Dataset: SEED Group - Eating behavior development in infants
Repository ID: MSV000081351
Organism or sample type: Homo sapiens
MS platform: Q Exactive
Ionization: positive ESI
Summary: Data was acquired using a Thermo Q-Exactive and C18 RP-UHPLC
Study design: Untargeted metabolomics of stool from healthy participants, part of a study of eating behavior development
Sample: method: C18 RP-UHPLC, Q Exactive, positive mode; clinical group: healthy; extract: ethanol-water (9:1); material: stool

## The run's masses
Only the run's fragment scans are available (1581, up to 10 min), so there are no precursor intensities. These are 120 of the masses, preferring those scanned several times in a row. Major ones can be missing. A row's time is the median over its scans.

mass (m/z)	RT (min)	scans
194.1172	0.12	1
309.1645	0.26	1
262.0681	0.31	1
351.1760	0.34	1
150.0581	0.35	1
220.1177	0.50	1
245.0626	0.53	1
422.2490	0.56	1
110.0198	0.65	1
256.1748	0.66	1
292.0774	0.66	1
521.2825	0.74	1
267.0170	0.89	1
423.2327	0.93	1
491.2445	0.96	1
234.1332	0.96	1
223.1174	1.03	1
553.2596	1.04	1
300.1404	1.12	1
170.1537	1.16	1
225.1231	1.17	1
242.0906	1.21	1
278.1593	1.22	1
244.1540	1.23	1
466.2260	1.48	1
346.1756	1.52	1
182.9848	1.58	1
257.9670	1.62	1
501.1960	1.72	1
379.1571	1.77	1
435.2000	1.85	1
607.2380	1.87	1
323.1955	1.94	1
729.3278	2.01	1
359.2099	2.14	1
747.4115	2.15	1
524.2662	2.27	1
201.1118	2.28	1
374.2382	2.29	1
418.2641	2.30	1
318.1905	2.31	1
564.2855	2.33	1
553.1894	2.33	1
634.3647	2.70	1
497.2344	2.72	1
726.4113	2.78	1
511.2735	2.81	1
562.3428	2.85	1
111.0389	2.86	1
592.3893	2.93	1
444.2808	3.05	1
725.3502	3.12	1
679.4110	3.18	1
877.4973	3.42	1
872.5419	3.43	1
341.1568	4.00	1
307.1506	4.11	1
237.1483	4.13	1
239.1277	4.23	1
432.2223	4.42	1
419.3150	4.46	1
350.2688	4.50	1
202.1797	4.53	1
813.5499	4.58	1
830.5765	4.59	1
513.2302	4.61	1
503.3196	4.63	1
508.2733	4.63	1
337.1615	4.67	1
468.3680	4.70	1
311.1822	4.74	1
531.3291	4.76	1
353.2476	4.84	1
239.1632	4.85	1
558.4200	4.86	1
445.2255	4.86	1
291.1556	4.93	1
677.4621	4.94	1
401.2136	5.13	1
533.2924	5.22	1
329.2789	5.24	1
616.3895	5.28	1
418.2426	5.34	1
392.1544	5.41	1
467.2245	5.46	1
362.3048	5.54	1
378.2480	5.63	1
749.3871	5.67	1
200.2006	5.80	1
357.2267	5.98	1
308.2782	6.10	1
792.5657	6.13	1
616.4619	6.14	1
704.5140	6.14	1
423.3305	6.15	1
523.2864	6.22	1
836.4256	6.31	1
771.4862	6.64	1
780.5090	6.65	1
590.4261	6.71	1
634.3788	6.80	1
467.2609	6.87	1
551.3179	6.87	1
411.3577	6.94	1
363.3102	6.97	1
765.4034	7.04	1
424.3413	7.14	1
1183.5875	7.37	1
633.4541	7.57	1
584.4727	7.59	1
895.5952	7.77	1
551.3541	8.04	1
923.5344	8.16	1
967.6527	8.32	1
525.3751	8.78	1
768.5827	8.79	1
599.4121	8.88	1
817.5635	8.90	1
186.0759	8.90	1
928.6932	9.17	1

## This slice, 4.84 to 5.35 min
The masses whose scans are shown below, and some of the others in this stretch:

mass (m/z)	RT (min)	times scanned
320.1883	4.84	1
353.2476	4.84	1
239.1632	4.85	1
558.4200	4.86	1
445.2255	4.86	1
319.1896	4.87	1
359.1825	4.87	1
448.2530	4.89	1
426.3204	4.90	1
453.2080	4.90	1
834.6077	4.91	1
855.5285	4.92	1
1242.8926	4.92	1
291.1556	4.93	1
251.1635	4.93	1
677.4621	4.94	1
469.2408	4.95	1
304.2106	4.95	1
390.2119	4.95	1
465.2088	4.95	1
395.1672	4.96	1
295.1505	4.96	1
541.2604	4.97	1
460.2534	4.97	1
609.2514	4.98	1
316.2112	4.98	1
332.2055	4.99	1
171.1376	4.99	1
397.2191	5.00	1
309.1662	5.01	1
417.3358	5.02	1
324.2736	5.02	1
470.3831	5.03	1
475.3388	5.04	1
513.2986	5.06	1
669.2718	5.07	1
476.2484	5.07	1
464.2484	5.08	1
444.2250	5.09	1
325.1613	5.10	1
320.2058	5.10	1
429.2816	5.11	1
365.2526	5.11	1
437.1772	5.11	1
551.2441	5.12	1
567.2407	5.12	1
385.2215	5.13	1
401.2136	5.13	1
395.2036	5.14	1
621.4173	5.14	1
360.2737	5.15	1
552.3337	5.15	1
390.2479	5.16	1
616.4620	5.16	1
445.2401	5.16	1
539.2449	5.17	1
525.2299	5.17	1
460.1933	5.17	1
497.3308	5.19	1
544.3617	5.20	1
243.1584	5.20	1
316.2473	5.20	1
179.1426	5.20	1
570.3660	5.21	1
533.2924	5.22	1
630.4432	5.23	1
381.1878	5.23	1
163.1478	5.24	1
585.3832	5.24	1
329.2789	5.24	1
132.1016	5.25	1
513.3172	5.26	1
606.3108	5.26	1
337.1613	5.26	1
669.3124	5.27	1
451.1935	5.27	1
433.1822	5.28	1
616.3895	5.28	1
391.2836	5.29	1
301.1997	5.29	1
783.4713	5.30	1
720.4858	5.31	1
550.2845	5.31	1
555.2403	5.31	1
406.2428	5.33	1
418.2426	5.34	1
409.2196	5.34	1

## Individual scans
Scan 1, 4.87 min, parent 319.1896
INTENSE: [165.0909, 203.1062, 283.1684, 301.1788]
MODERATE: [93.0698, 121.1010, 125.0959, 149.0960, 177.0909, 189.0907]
Composition C19H27O4+; not identified further. Confidence 1.00.
Assigned peaks:
  93.0698 = C7H9+
  121.1010 = C9H13+
  125.0959 = C8H13O+
  149.0960 = C10H13O+
  165.0909 = C10H13O2+
  177.0909 = C11H13O2+
  189.0907 = C12H13O2+
  203.1062 = C13H15O2+
  283.1684 = C19H23O2+
  301.1788 = C19H25O3+

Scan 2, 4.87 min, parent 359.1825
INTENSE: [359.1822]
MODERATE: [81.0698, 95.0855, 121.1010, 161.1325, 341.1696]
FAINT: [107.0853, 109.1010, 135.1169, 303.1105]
Tentative composition C19H28NaO5+. Confidence 0.74.
Assigned peaks:
  81.0698 = C6H9+
  95.0855 = C7H11+
  107.0853 = C8H11+
  109.1010 = C8H13+
  121.1010 = C9H13+
  135.1169 = C10H15+
  161.1325 = C12H17+
  359.1822 = precursor

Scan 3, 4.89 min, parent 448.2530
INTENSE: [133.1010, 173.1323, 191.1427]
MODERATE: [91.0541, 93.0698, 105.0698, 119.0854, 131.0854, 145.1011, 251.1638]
C21H38NO9+; most likely C21H34O9 as [M+NH4]+. No structure assigned. Confidence 0.97.
Assigned peaks:
  91.0541 = C7H7+
  93.0698 = C7H9+
  105.0698 = C8H9+
  119.0854 = C9H11+
  131.0854 = C10H11+
  145.1011 = C11H13+
  173.1323 = C13H17+
  191.1427 = C13H19O+
  251.1638 = C15H23O3+

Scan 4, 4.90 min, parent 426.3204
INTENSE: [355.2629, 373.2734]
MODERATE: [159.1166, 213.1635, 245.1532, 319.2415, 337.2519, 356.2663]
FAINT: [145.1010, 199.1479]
Neutral formula C24H40O5 ([M+NH4]+); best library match cholic acid, SMILES C1CC2(C)C(CC1O)CC(O)C1C2CC(O)C2(C)C(C(C)CCC(=O)O)CCC12. Belongs to Steroids and steroid derivatives.
Assigned peaks:
  145.1010 = C11H13+
  159.1166 = C12H15+
  199.1479 = C15H19+
  213.1635 = C16H21+
  337.2519 = C24H33O+
  355.2629 = C24H35O2+
  373.2734 = C24H37O3+

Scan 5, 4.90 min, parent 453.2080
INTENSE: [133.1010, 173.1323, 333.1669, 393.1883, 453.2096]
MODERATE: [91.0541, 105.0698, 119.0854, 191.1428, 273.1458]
Elutes with scan 3, and together they fit one molecule, C21H34O9, as [M+NH4]+ there and [M+Na]+ here. The ion is then C21H34NaO9+.
Assigned peaks:
  91.0541 = C7H7+
  105.0698 = C8H9+
  119.0854 = C9H11+
  173.1323 = C13H17+
  191.1428 = C13H19O+
  273.1458 = C15H22NaO3+
  333.1669 = C17H26NaO5+
  393.1883 = C19H30NaO7+
  453.2096 = precursor

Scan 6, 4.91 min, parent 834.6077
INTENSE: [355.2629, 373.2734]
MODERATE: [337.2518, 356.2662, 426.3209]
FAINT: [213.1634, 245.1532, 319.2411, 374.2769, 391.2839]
Elutes with scan 4, and the two masses fit one molecule, C24H40O5, as [M+NH4]+ there and [2M+NH4]+ here. The ion is then C48H84NO10+.
Assigned peaks:
  213.1634 = C16H21+
  245.1532 = C16H21O2+
  319.2411 = C24H31+
  337.2518 = C24H33O+
  355.2629 = C24H35O2+
  373.2734 = C24H37O3+
  426.3209 = C24H44NO5+

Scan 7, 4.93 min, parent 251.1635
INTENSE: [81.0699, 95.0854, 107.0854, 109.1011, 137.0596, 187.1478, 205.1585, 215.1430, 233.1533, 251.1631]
Precursor loses H2O to 233.1533, 2 H2O to 215.1430, CH2O2 to 205.1585, CH2O2 + H2O to 187.1478. By mass alone: 109.1011 C8H13+, 107.0854 C8H11+, 95.0854 C7H11+, 81.0699 C6H9+.

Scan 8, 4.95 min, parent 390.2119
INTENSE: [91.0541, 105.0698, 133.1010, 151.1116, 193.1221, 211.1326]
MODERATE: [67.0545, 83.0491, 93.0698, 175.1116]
C18H32NO8+; most likely C18H28O8 as [M+NH4]+. No structure assigned. Confidence 0.99. Class: Carboxylic acids and derivatives.
Assigned peaks:
  67.0545 = C5H7+
  83.0491 = C5H7O+
  91.0541 = C7H7+
  93.0698 = C7H9+
  105.0698 = C8H9+
  151.1116 = C10H15O+
  175.1116 = C12H15O+
  193.1221 = C12H17O2+
  211.1326 = C12H19O3+

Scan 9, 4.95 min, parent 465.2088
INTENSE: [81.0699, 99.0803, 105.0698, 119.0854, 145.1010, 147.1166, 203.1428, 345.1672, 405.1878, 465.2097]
C22H34NaO9+; most likely C22H34O9 as [M+Na]+. No structure assigned. Confidence 0.97.
Assigned peaks:
  81.0699 = C6H9+
  99.0803 = C6H11O+
  105.0698 = C8H9+
  119.0854 = C9H11+
  145.1010 = C11H13+
  147.1166 = C11H15+
  203.1428 = C14H19O+
  345.1672 = C18H26NaO5+
  405.1878 = C20H30NaO7+
  465.2097 = precursor

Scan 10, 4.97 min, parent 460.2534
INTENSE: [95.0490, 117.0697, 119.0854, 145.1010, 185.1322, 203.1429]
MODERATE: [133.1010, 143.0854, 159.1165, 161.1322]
Elutes with scan 9, and together they fit one molecule, C22H34O9, as [M+Na]+ there and [M+NH4]+ here. The ion is then C22H38NO9+.
Assigned peaks:
  95.0490 = C6H7O+
  117.0697 = C9H9+
  119.0854 = C9H11+
  143.0854 = C11H11+
  145.1010 = C11H13+
  159.1165 = C12H15+
  161.1322 = C12H17+
  185.1322 = C14H17+
  203.1429 = C14H19O+

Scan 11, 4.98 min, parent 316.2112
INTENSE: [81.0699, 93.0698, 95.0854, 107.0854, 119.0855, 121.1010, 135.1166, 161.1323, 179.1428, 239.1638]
C16H30NO5+; most likely C16H26O5 as [M+NH4]+. No structure assigned. Confidence 0.99.
Assigned peaks:
  81.0699 = C6H9+
  93.0698 = C7H9+
  95.0854 = C7H11+
  107.0854 = C8H11+
  119.0855 = C9H11+
  121.1010 = C9H13+
  135.1166 = C10H15+
  161.1323 = C12H17+
  179.1428 = C12H19O+
  239.1638 = C14H23O3+

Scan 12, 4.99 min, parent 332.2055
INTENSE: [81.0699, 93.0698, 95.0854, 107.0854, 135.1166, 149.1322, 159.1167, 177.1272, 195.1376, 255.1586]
C16H30NO6+; most likely C16H26O6 as [M+NH4]+. No structure assigned. Confidence 1.00.
Assigned peaks:
  81.0699 = C6H9+
  93.0698 = C7H9+
  95.0854 = C7H11+
  107.0854 = C8H11+
  135.1166 = C10H15+
  149.1322 = C11H17+
  159.1167 = C12H15+
  177.1272 = C12H17O+
  195.1376 = C12H19O2+
  255.1586 = C14H23O4+

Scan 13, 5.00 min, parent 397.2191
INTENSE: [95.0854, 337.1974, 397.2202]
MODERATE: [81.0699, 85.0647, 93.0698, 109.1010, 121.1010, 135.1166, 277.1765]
C19H34NaO7+; most likely C19H34O7 as [M+Na]+. No structure assigned. Confidence 0.94.
Assigned peaks:
  81.0699 = C6H9+
  85.0647 = C5H9O+
  93.0698 = C7H9+
  95.0854 = C7H11+
  109.1010 = C8H13+
  121.1010 = C9H13+
  135.1166 = C10H15+
  277.1765 = C15H26NaO3+
  337.1974 = C17H30NaO5+
  397.2202 = precursor

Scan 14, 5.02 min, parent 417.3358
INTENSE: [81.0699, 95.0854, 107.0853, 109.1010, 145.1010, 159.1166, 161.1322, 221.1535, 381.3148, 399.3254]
Composition C27H45O3+; not identified further. Confidence 1.00. Class: Steroids and steroid derivatives.
Assigned peaks:
  81.0699 = C6H9+
  95.0854 = C7H11+
  107.0853 = C8H11+
  109.1010 = C8H13+
  145.1010 = C11H13+
  159.1166 = C12H15+
  161.1322 = C12H17+
  221.1535 = C14H21O2+
  381.3148 = C27H41O+
  399.3254 = C27H43O2+

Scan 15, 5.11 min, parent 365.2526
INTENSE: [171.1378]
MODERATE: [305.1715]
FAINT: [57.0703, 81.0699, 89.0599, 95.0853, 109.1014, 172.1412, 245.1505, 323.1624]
C18H37O7+; most likely C18H36O7 as [M+H]+. No structure assigned. Confidence 0.98. Class: Fatty Acyls.
Structure candidates for C18H36O7 [M+H]+, most likely first:
  18% CCCCCCCC(=O)OCCOCCOCCOCCOCCO
  16% CCCCC(CC)C(=O)OCCOCCOCCOCCOCCO
  66% none of these
Assigned peaks:
  57.0703 = C4H9+
  171.1378 = C10H19O2+

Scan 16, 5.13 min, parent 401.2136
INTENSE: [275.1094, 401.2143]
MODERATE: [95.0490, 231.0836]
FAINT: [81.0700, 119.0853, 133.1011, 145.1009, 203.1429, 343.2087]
C18H34NaO8+; most likely C18H34O8 as [M+Na]+. No structure assigned. Confidence 0.86.
Structure candidates for C18H34O8 [M+Na]+, most likely first:
  35% CCCCCCCC(=O)OCCOCCOCCOCCOCC(=O)O
  5% CCCCC(CC)C(=O)OCCOCCOCCOCCOCC(=O)O
  60% none of these
Assigned peaks:
  81.0700 = C6H9+
  95.0490 = C6H7O+
  119.0853 = C9H11+
  145.1009 = C11H13+
  203.1429 = C14H19O+
  231.0836 = C8H16NaO6+
  275.1094 = C10H20NaO7+
  343.2087 = C16H32NaO6+
  401.2143 = precursor

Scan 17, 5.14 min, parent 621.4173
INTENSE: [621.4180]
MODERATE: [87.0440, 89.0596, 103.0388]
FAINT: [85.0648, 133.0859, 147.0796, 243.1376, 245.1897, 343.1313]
Tentatively CCCCCCCCCCOCCOCCOCCOCCOCCOCCOCCOCCOCCOCCO or a related isomer (C30H62O11, [M+Na]+). This scan alone may not settle the call. Confidence 0.62.
Assigned peaks:
  85.0648 = C5H9O+
  87.0440 = C4H7O2+
  89.0596 = C4H9O2+
  103.0388 = C4H7O3+
  147.0796 = C10H11O+
  243.1376 = C16H19O2+
  245.1897 = C17H25O+
  621.4180 = precursor

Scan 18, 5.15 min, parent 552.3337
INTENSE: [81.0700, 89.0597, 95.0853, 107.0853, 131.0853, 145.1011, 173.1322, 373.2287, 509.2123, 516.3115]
Tentative composition C30H50NO6S+. Confidence 0.69.
Assigned peaks:
  81.0700 = C6H9+
  95.0853 = C7H11+
  107.0853 = C8H11+
  131.0853 = C10H11+
  145.1011 = C11H13+
  173.1322 = C13H17+
  516.3115 = C30H46NO4S+

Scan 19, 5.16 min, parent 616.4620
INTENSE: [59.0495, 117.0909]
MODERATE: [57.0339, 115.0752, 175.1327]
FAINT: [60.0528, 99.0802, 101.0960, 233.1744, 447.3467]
Elutes with scan 17, and together they fit one molecule, C30H62O11, as [M+Na]+ there and [M+NH4]+ here. Without that clue: Likely PPG (10), CC(O)COC(C)COC(C)COC(C)COC(C)COC(C)COC(C)COC(C)COC(C)COC(C)CO (C30H62O11, [M+NH4]+). Confidence 0.81.
Structure candidates for C30H62O11 [M+NH4]+, most likely first:
  81% PPG (10), CC(O)COC(C)COC(C)COC(C)COC(C)COC(C)COC(C)COC(C)COC(C)COC(C)CO
  6% CC(O)COC(C)COC(C)COC(C)COC(C)COCC(C)OCC(C)OCC(C)OCC(C)OCC(C)O
  13% none of these
Assigned peaks:
  57.0339 = C3H5O+
  59.0495 = C3H7O+
  115.0752 = C6H11O2+
  117.0909 = C6H13O2+
  175.1327 = C9H19O3+

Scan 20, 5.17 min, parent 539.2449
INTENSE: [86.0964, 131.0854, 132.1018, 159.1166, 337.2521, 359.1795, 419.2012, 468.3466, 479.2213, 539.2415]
By mass alone: 159.1166 C12H15+, 132.1018 C6H14NO2+, 131.0854 C10H11+, 86.0964 C5H12N+.

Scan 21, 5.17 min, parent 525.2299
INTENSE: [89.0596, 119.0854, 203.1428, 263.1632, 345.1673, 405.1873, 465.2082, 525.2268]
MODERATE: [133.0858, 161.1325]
Precursor loses C2H4O2 to 465.2082, C6H12O6 to 345.1673. By mass alone: 161.1325 C12H17+, 119.0854 C9H11+, 89.0596 C4H9O2+.

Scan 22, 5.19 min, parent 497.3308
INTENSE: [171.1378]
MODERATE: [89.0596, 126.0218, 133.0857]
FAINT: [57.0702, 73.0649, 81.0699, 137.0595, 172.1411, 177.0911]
Composition C24H49O10+; not identified further. Confidence 0.95. Class: Fatty Acyls.
Assigned peaks:
  57.0702 = C4H9+
  73.0649 = C4H9O+
  89.0596 = C4H9O2+
  137.0595 = C8H9O2+
  171.1378 = C10H19O2+
  177.0911 = C11H13O2+

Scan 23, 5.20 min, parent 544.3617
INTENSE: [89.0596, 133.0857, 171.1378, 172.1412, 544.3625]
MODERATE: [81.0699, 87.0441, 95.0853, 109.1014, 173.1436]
C30H51NNaO6+; most likely C30H51NO6 as [M+Na]+. No structure assigned. This ion alone may not settle the call. Confidence 0.73.
Assigned peaks:
  81.0699 = C6H9+
  87.0441 = C4H7O2+
  95.0853 = C7H11+
  109.1014 = C8H13+
  171.1378 = C10H19O2+
  544.3625 = precursor

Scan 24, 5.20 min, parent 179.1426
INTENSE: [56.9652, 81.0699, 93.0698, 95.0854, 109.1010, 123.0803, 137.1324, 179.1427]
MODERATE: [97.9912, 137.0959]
Composition C12H19O+; not identified further. Confidence 1.00.
Assigned peaks:
  81.0699 = C6H9+
  93.0698 = C7H9+
  95.0854 = C7H11+
  109.1010 = C8H13+
  123.0803 = C8H11O+
  137.0959 = C9H13O+
  137.1324 = C10H17+
  179.1427 = precursor

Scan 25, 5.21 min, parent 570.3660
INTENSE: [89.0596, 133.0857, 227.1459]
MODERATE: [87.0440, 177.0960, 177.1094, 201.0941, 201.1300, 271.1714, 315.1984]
By mass alone: 89.0596 C4H9O2+, 87.0440 C4H7O2+.

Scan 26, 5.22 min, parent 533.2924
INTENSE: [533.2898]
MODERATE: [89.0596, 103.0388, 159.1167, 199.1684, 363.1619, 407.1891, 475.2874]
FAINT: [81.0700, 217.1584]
By mass alone: 159.1167 C12H15+, 103.0388 C4H7O3+, 89.0596 C4H9O2+, 81.0700 C6H9+.

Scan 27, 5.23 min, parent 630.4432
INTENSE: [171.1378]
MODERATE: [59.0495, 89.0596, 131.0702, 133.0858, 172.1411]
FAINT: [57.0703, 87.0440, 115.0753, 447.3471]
Tentatively CCCCCCCC(=O)OCCOCCOCCOCCOCCOCCOCCOCCOCCOCCOCC (C30H60O12, [M+NH4]+). Confidence 0.64. Class: Fatty Acyls.
Structure candidates for C30H60O12 [M+NH4]+, most likely first:
  64% CCCCCCCC(=O)OCCOCCOCCOCCOCCOCCOCCOCCOCCOCCOCC
  36% none of these
Assigned peaks:
  57.0703 = C4H9+
  59.0495 = C3H7O+
  89.0596 = C4H9O2+
  131.0702 = C6H11O3+
  171.1378 = C10H19O2+

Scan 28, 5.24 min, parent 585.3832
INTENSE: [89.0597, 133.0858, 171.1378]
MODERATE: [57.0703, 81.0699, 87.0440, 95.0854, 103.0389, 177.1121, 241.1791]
Candidate ion formulas, none certain: C28H57O12+, score 0.85. Top candidate: [M+H]+ of C28H56O12. Assuming C28H57O12+: assigned product ions: 241.1791 C14H25O3+, 177.1121 C8H17O4+, 171.1378 C10H19O2+, 103.0389 C4H7O3+, 95.0854 C7H11+, 89.0597 C4H9O2+, 87.0440 C4H7O2+, 81.0699 C6H9+, 57.0703 C4H9+.

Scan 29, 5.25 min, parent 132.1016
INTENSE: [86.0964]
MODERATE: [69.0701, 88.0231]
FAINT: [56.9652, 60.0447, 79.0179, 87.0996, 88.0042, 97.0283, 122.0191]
Tentatively Leucine, CC(C)CC(N)C(=O)O or a related isomer (C6H13NO2, [M+H]+). Confidence 0.50. Class: Carboxylic acids and derivatives.
Assigned peaks:
  69.0701 = C5H9+
  86.0964 = C5H12N+

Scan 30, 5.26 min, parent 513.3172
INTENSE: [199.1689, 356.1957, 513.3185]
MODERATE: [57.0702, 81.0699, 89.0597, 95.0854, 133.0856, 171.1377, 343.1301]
Composition C29H46NaO6+; not identified further. This ion alone may not settle the call. Confidence 0.91.
Assigned peaks:
  57.0702 = C4H9+
  81.0699 = C6H9+
  95.0854 = C7H11+
  171.1377 = C10H19O2+
  199.1689 = C12H23O2+
  356.1957 = C20H29NaO4+•
  513.3185 = precursor

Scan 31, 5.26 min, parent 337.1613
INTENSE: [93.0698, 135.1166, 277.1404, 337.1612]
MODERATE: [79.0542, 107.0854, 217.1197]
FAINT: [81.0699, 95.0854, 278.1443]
C16H26NaO6+; most likely C16H26O6 as [M+Na]+. No structure assigned. Confidence 0.74.
Structure candidates for C16H26O6 [M+Na]+, most likely first:
  24% CC(=O)OCC(C)C1CC(OC(C)=O)C(C)C1COC(C)=O
  11% CC(=O)OCC1(C)CCCC(OC(C)=O)C1(C)COC(C)=O
  8% CC(=O)OC1CC(C)(C(C)C)CC(OC(C)=O)C1OC(C)=O
  8% CC(=O)OCC(OC(C)=O)C(C)(C)C(C=C(C)C)OC(C)=O
  49% none of these
Assigned peaks:
  79.0542 = C6H7+
  81.0699 = C6H9+
  93.0698 = C7H9+
  95.0854 = C7H11+
  107.0854 = C8H11+
  135.1166 = C10H15+
  217.1197 = C12H18NaO2+
  277.1404 = C14H22NaO4+
  337.1612 = precursor

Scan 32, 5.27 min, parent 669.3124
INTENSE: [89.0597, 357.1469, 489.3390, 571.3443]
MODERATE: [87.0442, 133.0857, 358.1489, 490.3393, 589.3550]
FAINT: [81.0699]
C28H54NaO14S+; most likely C28H54O14S as [M+Na]+. No structure assigned. This ion alone may not settle the call. Confidence 0.87.
Assigned peaks:
  81.0699 = C6H9+
  87.0442 = C4H7O2+
  89.0597 = C4H9O2+
  489.3390 = C24H50NaO8+
  571.3443 = C28H52NaO10+
  589.3550 = C28H54NaO11+

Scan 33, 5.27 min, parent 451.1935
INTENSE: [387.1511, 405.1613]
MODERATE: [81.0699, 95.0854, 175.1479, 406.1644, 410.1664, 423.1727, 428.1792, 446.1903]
By mass alone: 95.0854 C7H11+, 81.0699 C6H9+.

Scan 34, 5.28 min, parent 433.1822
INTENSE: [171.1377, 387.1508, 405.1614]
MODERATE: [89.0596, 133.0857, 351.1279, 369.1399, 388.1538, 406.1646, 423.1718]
By mass alone: 171.1377 C10H19O2+, 89.0596 C4H9O2+.

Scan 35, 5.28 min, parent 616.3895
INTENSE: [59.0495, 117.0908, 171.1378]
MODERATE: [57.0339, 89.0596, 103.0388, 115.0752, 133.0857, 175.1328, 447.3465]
Likely CCCCCCCC(=O)OCCOCCOCCOCCOCCOCCOCCOCCOCCOCC(=O)O (C28H54O13, [M+NH4]+). Confidence 0.72. Class: Carboxylic acids and derivatives.
Structure candidates for C28H54O13 [M+NH4]+, most likely first:
  72% CCCCCCCC(=O)OCCOCCOCCOCCOCCOCCOCCOCCOCCOCC(=O)O
  4% CCCCC(CC)C(=O)OCCOCCOCCOCCOCCOCCOCCOCCOCCOCC(=O)O
  24% none of these
Assigned peaks:
  57.0339 = C3H5O+
  59.0495 = C3H7O+
  89.0596 = C4H9O2+
  103.0388 = C4H7O3+ from *CCOCC(=O)O
  115.0752 = C6H11O2+
  117.0908 = C6H13O2+
  171.1378 = C10H19O2+ from *CCOC(=O)CCCCCCC
  175.1328 = C9H19O3+

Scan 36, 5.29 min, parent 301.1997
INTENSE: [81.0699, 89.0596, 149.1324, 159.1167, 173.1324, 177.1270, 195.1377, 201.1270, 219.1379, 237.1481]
Tentative composition C16H29O5+. This ion alone may not settle the call. Confidence 0.65.
Assigned peaks:
  81.0699 = C6H9+
  89.0596 = C4H9O2+
  149.1324 = C11H17+
  159.1167 = C12H15+
  173.1324 = C13H17+
  195.1377 = C12H19O2+
  201.1270 = C14H17O+
  219.1379 = C14H19O2+
  237.1481 = C14H21O3+

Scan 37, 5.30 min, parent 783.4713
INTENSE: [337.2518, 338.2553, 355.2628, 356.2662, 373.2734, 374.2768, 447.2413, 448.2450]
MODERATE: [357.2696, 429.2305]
Tentative composition C36H72NaO16+. This ion alone may not settle the call.

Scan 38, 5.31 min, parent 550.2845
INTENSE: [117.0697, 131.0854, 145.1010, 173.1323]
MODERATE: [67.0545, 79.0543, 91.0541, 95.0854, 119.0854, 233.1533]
C25H44NO12+; most likely C25H40O12 as [M+NH4]+. No structure assigned. Confidence 0.79.
Assigned peaks:
  67.0545 = C5H7+
  79.0543 = C6H7+
  91.0541 = C7H7+
  95.0854 = C7H11+
  117.0697 = C9H9+
  119.0854 = C9H11+
  131.0854 = C10H11+
  145.1010 = C11H13+
  173.1323 = C13H17+
  233.1533 = C15H21O2+

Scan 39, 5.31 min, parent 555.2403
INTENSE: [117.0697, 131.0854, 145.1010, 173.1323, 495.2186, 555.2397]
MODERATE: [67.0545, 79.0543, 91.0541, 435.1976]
Elutes with scan 38, and the two masses fit one molecule, C25H40O12, as [M+NH4]+ there and [M+Na]+ here. The ion is then C25H40NaO12+.
Assigned peaks:
  67.0545 = C5H7+
  79.0543 = C6H7+
  91.0541 = C7H7+
  117.0697 = C9H9+
  131.0854 = C10H11+
  145.1010 = C11H13+
  173.1323 = C13H17+
  435.1976 = C21H32NaO8+
  495.2186 = C23H36NaO10+
  555.2397 = precursor

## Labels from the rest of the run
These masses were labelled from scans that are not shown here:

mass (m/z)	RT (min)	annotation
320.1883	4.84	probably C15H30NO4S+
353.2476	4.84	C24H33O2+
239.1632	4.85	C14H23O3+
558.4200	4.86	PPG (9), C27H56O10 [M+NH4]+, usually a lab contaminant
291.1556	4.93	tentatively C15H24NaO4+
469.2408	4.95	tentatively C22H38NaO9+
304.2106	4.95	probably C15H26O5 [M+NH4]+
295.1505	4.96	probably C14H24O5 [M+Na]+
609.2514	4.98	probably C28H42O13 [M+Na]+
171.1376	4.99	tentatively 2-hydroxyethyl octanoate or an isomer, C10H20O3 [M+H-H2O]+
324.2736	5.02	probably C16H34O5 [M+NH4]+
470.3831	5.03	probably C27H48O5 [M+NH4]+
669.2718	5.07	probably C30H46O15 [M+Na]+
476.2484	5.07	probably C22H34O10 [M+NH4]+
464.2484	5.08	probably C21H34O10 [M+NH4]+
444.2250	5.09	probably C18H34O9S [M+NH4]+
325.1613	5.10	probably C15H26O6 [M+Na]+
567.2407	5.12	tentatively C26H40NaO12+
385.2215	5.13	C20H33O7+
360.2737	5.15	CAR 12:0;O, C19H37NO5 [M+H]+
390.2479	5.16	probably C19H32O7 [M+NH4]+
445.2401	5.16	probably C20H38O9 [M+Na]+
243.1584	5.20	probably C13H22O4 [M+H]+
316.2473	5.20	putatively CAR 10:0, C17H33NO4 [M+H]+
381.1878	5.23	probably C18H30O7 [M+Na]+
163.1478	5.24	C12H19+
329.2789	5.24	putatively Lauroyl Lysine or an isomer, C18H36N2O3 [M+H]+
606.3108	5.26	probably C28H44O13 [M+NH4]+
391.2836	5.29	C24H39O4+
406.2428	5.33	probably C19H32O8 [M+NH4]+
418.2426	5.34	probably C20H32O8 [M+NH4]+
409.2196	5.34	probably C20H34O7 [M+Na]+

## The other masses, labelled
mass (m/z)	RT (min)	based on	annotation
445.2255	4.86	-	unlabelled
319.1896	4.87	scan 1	C19H27O4+
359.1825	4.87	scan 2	tentatively C19H28NaO5+
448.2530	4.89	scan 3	probably C21H34O9 [M+NH4]+
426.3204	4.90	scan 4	putatively cholic acid, C24H40O5 [M+NH4]+
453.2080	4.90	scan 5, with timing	probably [M+Na]+ of the molecule that gives 448.2530 (C21H34O9)
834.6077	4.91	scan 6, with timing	probably [2M+NH4]+ of the molecule that gives 426.3204 (putatively cholic acid)
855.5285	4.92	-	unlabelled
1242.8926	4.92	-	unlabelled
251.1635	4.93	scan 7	unlabelled
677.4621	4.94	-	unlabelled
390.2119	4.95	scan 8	probably C18H28O8 [M+NH4]+
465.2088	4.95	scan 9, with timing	probably [M+Na]+ of the molecule that gives 460.2534 (C22H34O9)
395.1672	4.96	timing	probably [M+Na]+ of the molecule that gives 390.2119 (C18H28O8)
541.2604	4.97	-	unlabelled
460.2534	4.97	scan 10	probably C22H34O9 [M+NH4]+
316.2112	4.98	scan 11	probably C16H26O5 [M+NH4]+
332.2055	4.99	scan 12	probably C16H26O6 [M+NH4]+
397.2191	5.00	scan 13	probably C19H34O7 [M+Na]+
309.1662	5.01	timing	probably [M+Na]+ of the molecule that gives 304.2106 (C15H26O5)
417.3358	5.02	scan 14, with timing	probably [M+H-2H2O]+ of the molecule that gives 470.3831 (C27H48O5)
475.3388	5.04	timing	probably [M+Na]+ of the molecule that gives 470.3831 (C27H48O5)
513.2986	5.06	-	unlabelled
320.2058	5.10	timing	probably [M+NH4]+ of the molecule that gives 325.1613 (C15H26O6)
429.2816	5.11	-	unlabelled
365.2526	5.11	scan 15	probably C18H36O7 [M+H]+
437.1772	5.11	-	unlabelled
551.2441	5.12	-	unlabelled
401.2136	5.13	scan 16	probably C18H34O8 [M+Na]+
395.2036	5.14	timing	probably [M+Na]+ of the molecule that gives 390.2479 (C19H32O7)
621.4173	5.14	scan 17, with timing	tentatively CCCCCCCCCCOCCOCCOCCOCCOCCOCCOCCOCCOCCOCCO or an isomer, C30H62O11 [M+Na]+, usually a lab contaminant, though it may just be [M+Na]+ of the molecule that gives 616.4620 (likely PPG (10)), usually a lab contaminant
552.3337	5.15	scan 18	tentatively C30H50NO6S+
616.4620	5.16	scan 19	likely PPG (10), C30H62O11 [M+NH4]+, usually a lab contaminant
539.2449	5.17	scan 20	unlabelled
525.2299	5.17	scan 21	unlabelled
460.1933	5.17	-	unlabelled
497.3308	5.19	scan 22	C24H49O10+
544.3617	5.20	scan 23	probably C30H51NO6 [M+Na]+
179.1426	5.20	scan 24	C12H19O+
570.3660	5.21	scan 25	unlabelled
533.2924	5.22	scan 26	unlabelled
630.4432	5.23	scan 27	tentatively CCCCCCCC(=O)OCCOCCOCCOCCOCCOCCOCCOCCOCCOCCOCC, C30H60O12 [M+NH4]+, usually a lab contaminant
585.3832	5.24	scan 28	unlabelled
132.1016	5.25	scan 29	tentatively Leucine or an isomer, C6H13NO2 [M+H]+
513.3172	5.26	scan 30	probably C29H46NaO6+
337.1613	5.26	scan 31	probably C16H26O6 [M+Na]+
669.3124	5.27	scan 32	probably C28H54O14S [M+Na]+
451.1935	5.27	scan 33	unlabelled
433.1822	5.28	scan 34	unlabelled
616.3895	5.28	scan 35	likely CCCCCCCC(=O)OCCOCCOCCOCCOCCOCCOCCOCCOCCOCC(=O)O, C28H54O13 [M+NH4]+, usually a lab contaminant
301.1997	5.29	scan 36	tentatively C16H29O5+
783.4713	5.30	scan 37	tentatively C36H72NaO16+
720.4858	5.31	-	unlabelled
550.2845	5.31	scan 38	probably C25H40O12 [M+NH4]+
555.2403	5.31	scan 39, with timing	probably [M+Na]+ of the molecule that gives 550.2845 (C25H40O12)

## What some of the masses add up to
- At 4.89 min, 2 masses probably come from one molecule, C21H34O9: 448.2530 [M+NH4]+ and 453.2080 [M+Na]+.
- At 4.90 min, 2 masses probably come from one molecule, putatively cholic acid (C24H40O5): 426.3204 [M+NH4]+ and 834.6077 [2M+NH4]+.
- At 4.95 min, 2 masses probably come from one molecule, C15H26O5: 304.2106 [M+NH4]+ and 309.1662 [M+Na]+.
- At 4.95 min, 2 masses probably come from one molecule, C18H28O8: 390.2119 [M+NH4]+ and 395.1672 [M+Na]+.
- At 4.97 min, 2 masses probably come from one molecule, C22H34O9: 460.2534 [M+NH4]+ and 465.2088 [M+Na]+.
- At 5.03 min, 3 masses probably come from one molecule, C27H48O5: 470.3831 [M+NH4]+, 475.3388 [M+Na]+ and 417.3358 [M+H-2H2O]+.
- At 5.10 min, 2 masses probably come from one molecule, C15H26O6: 325.1613 [M+Na]+ and 320.2058 [M+NH4]+.
- At 5.16 min, 2 masses probably come from one molecule, C19H32O7: 390.2479 [M+NH4]+ and 395.2036 [M+Na]+.
- At 5.31 min, 2 masses probably come from one molecule, C25H40O12: 550.2845 [M+NH4]+ and 555.2403 [M+Na]+.